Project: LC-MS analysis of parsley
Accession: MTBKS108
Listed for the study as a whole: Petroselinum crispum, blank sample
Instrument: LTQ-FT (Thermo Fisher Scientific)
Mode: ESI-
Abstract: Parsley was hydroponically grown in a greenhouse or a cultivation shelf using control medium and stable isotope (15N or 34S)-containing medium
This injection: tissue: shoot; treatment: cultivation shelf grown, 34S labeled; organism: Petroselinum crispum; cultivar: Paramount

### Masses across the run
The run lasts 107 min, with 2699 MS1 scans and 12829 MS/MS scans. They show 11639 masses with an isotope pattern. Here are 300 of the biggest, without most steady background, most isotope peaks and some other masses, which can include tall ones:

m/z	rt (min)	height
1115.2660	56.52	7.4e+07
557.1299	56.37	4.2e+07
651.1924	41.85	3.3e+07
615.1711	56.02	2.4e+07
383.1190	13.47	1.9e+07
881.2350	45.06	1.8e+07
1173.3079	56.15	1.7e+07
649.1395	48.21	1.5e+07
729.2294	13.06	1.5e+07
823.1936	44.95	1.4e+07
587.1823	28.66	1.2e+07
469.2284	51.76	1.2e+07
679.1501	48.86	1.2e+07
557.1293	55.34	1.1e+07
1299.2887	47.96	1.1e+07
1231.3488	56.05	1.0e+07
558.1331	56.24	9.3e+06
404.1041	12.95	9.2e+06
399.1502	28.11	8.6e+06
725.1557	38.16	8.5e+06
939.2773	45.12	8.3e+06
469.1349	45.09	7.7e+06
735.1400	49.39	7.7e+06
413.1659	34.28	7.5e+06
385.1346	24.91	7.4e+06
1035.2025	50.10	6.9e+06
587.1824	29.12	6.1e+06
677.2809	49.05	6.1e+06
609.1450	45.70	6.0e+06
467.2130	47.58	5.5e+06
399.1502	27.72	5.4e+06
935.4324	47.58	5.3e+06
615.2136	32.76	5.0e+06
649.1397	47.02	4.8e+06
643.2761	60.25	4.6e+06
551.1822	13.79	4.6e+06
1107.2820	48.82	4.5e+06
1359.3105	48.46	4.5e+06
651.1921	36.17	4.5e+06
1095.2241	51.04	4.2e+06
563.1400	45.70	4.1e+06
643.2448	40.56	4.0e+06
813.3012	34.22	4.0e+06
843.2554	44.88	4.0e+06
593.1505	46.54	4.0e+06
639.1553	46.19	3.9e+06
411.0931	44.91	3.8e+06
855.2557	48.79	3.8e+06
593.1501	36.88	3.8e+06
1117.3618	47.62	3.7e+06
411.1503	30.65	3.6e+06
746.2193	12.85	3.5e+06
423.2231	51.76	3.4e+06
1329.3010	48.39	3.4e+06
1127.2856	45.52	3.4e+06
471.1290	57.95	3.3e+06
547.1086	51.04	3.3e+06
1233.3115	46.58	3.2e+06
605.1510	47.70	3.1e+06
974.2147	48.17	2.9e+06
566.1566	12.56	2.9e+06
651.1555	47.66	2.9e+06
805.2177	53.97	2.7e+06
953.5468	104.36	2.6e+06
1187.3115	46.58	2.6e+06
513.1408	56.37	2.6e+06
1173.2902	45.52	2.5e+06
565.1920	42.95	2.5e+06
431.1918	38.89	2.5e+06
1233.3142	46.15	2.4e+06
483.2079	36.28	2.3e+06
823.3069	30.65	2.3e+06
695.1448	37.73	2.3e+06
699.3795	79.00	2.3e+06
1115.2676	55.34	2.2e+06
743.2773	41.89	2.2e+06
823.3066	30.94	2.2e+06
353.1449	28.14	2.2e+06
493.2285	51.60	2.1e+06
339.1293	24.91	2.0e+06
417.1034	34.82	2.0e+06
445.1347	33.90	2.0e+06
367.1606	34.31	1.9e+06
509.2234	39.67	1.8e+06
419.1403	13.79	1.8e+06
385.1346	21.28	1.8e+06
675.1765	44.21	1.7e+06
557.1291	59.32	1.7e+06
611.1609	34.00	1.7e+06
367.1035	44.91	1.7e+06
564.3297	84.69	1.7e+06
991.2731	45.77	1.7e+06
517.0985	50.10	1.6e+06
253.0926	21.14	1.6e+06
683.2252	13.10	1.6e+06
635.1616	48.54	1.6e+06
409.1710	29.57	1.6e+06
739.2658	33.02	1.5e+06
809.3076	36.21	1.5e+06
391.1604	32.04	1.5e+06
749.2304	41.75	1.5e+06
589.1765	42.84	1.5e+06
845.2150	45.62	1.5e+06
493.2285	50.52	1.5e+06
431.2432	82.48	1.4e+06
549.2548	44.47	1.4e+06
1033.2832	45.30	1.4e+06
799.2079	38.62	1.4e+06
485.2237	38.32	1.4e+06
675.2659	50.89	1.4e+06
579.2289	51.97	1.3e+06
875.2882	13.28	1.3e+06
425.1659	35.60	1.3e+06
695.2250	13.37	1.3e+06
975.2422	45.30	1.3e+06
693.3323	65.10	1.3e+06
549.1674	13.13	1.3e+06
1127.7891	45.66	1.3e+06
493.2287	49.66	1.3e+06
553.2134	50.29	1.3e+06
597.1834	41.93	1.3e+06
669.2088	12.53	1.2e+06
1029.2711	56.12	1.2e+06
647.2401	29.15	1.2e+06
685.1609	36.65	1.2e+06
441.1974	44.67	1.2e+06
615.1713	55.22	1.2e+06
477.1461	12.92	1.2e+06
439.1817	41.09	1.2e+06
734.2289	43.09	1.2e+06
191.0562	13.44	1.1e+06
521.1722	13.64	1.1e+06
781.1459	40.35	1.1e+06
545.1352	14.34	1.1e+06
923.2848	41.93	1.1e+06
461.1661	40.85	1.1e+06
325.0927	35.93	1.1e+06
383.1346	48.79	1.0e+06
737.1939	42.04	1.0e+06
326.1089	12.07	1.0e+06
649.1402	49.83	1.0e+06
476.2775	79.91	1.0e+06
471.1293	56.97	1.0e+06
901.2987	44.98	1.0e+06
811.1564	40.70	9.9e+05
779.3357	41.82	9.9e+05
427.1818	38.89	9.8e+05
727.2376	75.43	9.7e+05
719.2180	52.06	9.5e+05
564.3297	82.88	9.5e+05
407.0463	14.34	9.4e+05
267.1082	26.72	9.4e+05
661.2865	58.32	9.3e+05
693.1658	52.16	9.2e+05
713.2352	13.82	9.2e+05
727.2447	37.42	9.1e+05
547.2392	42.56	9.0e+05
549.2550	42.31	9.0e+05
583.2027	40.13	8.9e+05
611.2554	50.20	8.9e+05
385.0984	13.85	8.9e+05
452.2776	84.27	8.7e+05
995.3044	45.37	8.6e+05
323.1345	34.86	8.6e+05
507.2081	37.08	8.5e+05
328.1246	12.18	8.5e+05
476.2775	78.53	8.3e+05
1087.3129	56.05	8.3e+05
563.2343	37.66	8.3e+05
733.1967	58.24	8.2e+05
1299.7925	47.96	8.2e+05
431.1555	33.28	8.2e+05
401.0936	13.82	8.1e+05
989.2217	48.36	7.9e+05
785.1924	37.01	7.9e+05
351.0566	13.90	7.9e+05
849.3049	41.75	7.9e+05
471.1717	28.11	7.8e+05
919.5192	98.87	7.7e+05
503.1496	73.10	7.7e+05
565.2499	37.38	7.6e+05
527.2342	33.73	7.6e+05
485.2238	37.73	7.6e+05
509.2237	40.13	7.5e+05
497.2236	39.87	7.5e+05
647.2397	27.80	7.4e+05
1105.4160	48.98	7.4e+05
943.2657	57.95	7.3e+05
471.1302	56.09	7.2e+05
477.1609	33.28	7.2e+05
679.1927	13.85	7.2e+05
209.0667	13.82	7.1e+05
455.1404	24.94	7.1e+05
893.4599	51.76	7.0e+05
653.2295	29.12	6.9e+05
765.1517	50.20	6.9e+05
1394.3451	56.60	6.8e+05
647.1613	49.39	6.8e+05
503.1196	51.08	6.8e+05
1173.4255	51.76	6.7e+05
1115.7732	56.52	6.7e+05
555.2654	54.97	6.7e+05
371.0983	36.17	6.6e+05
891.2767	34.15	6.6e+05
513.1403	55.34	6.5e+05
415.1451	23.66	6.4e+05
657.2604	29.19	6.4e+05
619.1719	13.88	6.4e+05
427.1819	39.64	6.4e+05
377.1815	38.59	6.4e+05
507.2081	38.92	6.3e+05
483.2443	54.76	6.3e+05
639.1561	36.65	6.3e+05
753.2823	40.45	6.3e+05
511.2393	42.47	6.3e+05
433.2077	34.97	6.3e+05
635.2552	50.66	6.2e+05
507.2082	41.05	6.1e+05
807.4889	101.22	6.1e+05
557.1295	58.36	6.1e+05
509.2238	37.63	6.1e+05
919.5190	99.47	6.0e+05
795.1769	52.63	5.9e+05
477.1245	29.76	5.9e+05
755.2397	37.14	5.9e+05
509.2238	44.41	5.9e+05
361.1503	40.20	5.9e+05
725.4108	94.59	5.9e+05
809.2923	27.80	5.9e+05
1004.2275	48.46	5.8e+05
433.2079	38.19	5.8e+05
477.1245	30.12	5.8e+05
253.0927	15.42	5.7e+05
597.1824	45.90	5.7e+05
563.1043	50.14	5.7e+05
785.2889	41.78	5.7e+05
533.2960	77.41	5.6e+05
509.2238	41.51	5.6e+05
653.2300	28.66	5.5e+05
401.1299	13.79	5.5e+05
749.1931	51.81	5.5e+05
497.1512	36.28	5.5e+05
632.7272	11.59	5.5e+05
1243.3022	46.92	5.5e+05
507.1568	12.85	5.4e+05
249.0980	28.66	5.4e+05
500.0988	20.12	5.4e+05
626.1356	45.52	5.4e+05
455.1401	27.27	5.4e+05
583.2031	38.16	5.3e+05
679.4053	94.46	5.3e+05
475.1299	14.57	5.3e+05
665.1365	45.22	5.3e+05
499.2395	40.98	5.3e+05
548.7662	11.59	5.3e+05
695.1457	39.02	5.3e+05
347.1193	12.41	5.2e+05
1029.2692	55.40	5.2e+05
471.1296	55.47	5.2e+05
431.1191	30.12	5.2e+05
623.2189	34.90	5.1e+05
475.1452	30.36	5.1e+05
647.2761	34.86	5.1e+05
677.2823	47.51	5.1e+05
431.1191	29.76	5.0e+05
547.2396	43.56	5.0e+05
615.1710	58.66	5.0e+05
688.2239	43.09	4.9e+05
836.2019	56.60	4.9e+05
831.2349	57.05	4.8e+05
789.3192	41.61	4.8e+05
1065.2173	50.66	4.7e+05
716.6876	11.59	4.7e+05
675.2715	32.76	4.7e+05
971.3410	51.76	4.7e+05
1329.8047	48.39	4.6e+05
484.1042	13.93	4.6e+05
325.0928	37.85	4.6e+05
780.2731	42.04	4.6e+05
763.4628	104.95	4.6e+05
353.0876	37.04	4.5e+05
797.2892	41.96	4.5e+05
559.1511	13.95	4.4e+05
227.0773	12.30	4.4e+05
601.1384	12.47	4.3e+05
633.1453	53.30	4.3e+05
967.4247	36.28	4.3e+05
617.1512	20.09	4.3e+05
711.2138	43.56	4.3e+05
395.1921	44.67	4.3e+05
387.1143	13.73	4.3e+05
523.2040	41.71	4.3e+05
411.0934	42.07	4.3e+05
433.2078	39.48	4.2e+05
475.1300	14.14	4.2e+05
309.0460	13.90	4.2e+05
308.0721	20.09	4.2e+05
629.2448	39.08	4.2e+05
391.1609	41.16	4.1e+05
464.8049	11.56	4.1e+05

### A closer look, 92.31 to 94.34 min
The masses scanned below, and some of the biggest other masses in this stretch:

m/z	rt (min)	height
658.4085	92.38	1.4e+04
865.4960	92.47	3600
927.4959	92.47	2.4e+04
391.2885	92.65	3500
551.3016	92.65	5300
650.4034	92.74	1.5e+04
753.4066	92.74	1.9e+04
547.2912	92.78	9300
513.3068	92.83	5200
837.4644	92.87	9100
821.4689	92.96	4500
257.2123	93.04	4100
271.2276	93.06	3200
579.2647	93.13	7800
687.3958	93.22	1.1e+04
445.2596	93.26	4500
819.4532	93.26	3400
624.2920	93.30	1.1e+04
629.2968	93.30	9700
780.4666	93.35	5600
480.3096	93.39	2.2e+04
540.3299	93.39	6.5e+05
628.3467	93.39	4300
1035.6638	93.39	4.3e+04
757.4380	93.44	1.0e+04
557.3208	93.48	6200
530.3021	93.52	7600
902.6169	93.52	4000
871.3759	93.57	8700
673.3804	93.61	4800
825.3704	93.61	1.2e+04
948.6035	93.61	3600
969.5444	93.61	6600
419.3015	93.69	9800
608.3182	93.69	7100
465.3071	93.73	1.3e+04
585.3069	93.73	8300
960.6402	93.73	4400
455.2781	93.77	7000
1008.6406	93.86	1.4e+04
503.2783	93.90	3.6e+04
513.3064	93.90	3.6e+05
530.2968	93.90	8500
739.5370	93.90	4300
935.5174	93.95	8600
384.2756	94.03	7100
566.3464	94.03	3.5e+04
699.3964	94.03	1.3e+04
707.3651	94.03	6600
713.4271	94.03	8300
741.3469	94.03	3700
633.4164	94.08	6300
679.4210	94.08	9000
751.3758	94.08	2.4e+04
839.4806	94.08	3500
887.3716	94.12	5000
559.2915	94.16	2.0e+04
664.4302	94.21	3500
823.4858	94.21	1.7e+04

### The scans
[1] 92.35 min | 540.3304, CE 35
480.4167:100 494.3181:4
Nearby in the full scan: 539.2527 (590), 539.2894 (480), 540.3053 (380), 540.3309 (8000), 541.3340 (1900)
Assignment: Tentative composition C25H51NO9P-. Much of the strong signal is not assigned to this ion.

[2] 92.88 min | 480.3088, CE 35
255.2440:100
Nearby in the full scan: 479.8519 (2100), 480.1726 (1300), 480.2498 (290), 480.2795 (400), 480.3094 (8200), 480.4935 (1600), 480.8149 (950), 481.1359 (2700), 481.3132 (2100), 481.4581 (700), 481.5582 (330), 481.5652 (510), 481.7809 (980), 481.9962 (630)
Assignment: Tentative composition C23H47NO7P-. A better scan would help confirm this. Much of the strong signal is not assigned to this ion.

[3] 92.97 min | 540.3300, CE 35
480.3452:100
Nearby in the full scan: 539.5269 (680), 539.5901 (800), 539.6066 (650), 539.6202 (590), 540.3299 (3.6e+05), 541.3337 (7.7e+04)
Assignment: Tentative composition C25H51NO9P-. A better scan would help confirm this.

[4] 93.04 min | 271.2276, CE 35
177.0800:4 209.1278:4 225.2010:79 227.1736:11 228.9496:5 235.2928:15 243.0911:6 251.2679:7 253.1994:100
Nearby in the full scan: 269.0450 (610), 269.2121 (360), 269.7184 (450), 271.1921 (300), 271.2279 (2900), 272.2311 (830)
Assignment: Tentative composition C16H31O3-. Much of the strong signal is not assigned to this ion.

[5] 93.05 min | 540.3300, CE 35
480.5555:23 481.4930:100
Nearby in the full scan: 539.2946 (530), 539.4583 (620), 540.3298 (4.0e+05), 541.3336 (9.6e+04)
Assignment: Tentative composition C25H51NO9P-. Much of the strong signal is not assigned to this ion.

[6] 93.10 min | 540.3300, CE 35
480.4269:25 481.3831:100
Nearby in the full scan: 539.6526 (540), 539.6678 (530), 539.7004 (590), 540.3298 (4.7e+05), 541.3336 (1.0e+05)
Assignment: Tentative composition C25H51NO9P-. A better scan would help confirm this. Much of the strong signal is not assigned to this ion.

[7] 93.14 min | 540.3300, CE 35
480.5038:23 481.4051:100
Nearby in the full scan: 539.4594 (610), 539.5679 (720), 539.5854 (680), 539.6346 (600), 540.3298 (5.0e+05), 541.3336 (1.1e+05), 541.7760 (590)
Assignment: Tentative composition C25H51NO9P-. A better scan would help confirm this. Much of the strong signal is not assigned to this ion.

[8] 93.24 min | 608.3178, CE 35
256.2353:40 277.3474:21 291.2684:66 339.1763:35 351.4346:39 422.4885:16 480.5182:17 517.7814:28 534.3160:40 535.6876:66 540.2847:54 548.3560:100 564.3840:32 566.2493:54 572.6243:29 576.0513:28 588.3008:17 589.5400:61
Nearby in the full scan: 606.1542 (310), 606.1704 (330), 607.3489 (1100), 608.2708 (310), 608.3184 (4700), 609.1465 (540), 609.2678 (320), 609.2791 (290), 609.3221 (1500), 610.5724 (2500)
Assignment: Tentative composition C26H52NNaO11P-. Another ion of the same compound would help confirm this. Much of the strong signal is not assigned to this ion.

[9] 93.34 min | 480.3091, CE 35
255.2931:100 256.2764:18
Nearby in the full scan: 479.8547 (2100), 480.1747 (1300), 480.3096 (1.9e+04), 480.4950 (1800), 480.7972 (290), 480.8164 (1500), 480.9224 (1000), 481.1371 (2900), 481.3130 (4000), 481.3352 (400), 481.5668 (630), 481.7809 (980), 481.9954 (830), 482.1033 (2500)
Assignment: Tentative composition C23H47NO7P-. A better scan would help confirm this.
Candidates for C23H48NO7P [M-H]-, with the chance of each: CCCCCCCCCCCCCCCC(=O)OCC(O)COP(=O)(O)OCCN(C)C (0.09); CCCCCCCCCCCCCCCC(=O)OC(COCC)COP(=O)(O)OCCN (0.05); other (0.86)

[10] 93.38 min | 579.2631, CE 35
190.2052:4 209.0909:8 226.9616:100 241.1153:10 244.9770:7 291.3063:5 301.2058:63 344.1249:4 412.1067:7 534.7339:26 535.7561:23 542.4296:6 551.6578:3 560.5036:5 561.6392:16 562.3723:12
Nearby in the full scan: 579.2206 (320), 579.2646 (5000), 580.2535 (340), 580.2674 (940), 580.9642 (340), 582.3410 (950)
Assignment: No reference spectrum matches. Formula candidates: C24H44N4O8PS-, score 0.21.

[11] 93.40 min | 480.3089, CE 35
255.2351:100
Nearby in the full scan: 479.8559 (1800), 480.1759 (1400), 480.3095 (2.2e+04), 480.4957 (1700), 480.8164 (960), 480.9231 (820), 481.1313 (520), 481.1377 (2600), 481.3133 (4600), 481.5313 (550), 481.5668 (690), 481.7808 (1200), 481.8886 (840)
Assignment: Tentative composition C23H47NO7P-.

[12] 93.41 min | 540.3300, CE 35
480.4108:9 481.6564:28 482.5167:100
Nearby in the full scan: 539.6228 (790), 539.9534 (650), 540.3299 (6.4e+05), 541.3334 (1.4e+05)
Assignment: Tentative composition C25H51NO9P-. Much of the strong signal is not assigned to this ion.

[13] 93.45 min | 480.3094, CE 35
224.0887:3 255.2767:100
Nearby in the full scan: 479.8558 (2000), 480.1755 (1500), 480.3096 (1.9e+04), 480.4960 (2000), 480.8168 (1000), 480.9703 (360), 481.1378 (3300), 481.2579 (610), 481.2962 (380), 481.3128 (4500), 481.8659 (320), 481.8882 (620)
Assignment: Tentative composition C23H47NO7P-. A better scan would help confirm this. Much of the strong signal is not assigned to this ion.

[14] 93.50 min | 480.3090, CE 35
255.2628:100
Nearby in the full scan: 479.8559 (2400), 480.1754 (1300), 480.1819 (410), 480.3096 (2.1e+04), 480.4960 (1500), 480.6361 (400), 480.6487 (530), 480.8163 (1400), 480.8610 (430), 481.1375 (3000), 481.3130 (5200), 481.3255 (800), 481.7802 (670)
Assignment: Tentative composition C23H47NO7P-. A better scan would help confirm this. Much of the strong signal is not assigned to this ion.

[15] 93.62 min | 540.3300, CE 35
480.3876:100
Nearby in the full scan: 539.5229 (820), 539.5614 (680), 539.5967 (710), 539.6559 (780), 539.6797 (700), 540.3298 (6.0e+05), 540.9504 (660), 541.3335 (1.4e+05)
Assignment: Tentative composition C25H51NO9P-. A better scan would help confirm this. Much of the strong signal is not assigned to this ion.

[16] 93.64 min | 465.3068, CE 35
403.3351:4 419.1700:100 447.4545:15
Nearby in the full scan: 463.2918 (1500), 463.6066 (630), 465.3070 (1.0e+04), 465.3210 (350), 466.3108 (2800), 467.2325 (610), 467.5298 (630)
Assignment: Tentative composition C23H45O9-. Another ion of the same compound would help confirm this. Much of the strong signal is not assigned to this ion.

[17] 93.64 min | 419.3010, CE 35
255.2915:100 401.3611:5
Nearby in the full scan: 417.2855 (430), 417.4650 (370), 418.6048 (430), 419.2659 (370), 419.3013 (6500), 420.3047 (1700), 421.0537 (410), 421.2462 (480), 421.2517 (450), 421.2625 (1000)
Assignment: Elutes with scan 16, and the two masses fit one molecule, C22H44O7, as [M+HCOO]- there and [M-H]- here. That would make the ion C22H43O7-.

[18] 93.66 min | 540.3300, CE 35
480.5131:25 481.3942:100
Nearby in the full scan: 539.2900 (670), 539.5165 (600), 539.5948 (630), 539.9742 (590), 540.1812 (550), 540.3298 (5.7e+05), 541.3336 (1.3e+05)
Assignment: Tentative composition C25H51NO9P-. A better scan would help confirm this. Much of the strong signal is not assigned to this ion.

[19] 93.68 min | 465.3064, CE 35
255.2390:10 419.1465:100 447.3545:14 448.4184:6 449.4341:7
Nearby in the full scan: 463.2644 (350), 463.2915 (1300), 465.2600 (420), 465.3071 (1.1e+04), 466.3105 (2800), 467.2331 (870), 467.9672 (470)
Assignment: Tentative composition C23H45O9-. Another ion of the same compound would help confirm this. Much of the strong signal is not assigned to this ion.

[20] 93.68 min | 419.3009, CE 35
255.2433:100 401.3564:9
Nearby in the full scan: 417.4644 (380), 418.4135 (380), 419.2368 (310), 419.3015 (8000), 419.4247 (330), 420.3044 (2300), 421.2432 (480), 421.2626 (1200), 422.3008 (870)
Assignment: Elutes with scan 16, and together they fit one molecule, C22H44O7, as [M+HCOO]- there and [M-H]- here. That would make the ion C22H43O7-.

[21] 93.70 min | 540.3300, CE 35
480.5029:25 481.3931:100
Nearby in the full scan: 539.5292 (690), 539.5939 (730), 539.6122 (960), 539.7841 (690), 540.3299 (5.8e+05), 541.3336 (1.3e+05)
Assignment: Tentative composition C25H51NO9P-. A better scan would help confirm this. Much of the strong signal is not assigned to this ion.

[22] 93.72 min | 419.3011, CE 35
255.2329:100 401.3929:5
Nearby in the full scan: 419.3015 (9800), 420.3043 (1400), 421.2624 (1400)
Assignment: Appears at about the same time as scan 16, and the two masses fit one molecule, C22H44O7, as [M+HCOO]- there and [M-H]- here. The ion is then C22H43O7-.
Candidates, with the chance of each: 2,3,4,5,6-pentahydroxyhexyl hexadecanoate, CCCCCCCCCCCCCCCC(=O)OCC(O)C(O)C(O)C(O)CO as [M-H]- (0.23); [3-hydroxy-2,2-bis(hydroxymethyl)propyl] hexadecanoate, CCCCCCCCCCCCCCCC(=O)OCC(CO)(CO)CO as [M+HCOO]- (0.09); [2-hydroxy-3-(2-hydroxyethoxy)propyl] hexadecanoate, CCCCCCCCCCCCCCCC(=O)OCC(O)COCCO as [M+HCOO]- (0.08); other (0.60)

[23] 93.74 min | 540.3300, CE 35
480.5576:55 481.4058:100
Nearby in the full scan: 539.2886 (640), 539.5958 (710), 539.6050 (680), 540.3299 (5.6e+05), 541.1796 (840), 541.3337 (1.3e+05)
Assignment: Tentative composition C25H51NO9P-. Another ion of the same compound would help confirm this. Much of the strong signal is not assigned to this ion.

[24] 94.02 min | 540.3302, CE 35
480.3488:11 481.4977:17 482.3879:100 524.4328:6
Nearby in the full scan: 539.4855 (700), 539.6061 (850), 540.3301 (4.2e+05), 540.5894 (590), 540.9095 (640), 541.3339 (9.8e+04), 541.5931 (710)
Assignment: Tentative composition C25H51NO9P-. A better scan would help confirm this. Much of the strong signal is not assigned to this ion.

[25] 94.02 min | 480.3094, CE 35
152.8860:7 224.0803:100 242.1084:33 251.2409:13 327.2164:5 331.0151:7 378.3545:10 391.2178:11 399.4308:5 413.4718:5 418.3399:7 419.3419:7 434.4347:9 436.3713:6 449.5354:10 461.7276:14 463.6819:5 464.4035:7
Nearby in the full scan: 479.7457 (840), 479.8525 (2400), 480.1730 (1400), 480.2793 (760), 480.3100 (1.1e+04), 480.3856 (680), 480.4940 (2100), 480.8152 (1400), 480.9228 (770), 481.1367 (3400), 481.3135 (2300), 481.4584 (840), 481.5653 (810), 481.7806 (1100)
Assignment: Tentative composition C23H47NO7P-. A better scan would help confirm this. The spectrum may be mixed.

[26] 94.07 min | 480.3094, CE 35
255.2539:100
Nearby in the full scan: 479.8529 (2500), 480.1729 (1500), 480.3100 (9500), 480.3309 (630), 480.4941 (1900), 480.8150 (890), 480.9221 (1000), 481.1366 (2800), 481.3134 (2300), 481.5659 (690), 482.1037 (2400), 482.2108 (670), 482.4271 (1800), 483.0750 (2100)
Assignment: Tentative composition C23H47NO7P-. Much of the strong signal is not assigned to this ion.

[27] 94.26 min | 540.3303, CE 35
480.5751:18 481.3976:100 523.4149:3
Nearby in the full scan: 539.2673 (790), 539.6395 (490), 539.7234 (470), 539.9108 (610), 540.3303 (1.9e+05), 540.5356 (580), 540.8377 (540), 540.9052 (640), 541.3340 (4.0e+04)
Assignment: Tentative composition C25H51NO9P-. Much of the strong signal is not assigned to this ion.

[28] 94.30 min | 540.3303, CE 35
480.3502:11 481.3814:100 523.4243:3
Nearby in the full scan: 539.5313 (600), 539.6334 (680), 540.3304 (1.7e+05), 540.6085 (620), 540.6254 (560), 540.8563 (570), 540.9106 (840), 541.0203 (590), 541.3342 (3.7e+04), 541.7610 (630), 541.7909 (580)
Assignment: Tentative composition C25H51NO9P-. Much of the strong signal is not assigned to this ion.

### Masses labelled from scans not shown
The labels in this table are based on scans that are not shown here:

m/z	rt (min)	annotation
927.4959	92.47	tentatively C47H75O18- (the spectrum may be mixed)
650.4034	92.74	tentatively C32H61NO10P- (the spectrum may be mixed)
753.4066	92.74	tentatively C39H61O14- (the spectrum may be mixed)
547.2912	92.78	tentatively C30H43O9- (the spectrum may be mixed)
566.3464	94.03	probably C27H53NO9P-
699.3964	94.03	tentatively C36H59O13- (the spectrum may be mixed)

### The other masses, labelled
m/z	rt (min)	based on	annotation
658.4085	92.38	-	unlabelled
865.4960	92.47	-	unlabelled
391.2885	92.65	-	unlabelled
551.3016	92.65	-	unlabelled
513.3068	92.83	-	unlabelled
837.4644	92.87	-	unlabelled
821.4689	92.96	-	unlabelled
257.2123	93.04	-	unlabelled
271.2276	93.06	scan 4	tentatively C16H31O3- (the spectrum may be mixed)
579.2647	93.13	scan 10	unlabelled
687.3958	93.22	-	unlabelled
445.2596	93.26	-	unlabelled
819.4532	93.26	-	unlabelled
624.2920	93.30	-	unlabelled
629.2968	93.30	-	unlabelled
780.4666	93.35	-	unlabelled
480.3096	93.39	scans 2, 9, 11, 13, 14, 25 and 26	tentatively C23H47NO7P- (the spectrum may be mixed)
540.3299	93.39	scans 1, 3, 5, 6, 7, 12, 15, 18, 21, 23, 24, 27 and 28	tentatively C25H51NO9P- (the spectrum may be mixed)
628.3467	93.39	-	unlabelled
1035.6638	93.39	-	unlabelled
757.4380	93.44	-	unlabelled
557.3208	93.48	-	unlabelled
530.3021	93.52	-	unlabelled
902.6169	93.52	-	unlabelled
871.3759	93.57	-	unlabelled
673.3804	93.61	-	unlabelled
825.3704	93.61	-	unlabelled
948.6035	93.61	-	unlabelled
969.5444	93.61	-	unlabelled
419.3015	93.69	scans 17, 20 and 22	probably C22H44O7 [M-H]-
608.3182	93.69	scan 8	tentatively C26H52NNaO11P- (the spectrum may be mixed)
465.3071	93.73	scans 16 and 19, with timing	probably [M+HCOO]- of the molecule that gives 419.3015 (C22H44O7)
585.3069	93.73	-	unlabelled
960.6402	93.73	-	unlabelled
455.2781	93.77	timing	probably [M+Cl]- of the molecule that gives 419.3015 (C22H44O7)
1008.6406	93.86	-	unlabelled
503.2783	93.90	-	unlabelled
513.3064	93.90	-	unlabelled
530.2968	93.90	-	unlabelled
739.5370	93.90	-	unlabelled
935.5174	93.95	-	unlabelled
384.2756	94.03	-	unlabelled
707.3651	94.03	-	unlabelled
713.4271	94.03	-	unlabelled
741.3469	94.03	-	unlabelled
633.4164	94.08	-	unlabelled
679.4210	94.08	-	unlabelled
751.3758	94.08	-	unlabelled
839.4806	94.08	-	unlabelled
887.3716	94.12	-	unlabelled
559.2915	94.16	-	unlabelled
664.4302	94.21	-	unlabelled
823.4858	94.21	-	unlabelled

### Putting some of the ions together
- At 93.69 min, 3 masses probably come from one molecule, C22H44O7: 419.3015 [M-H]-, 465.3071 [M+HCOO]- and 455.2781 [M+Cl]-.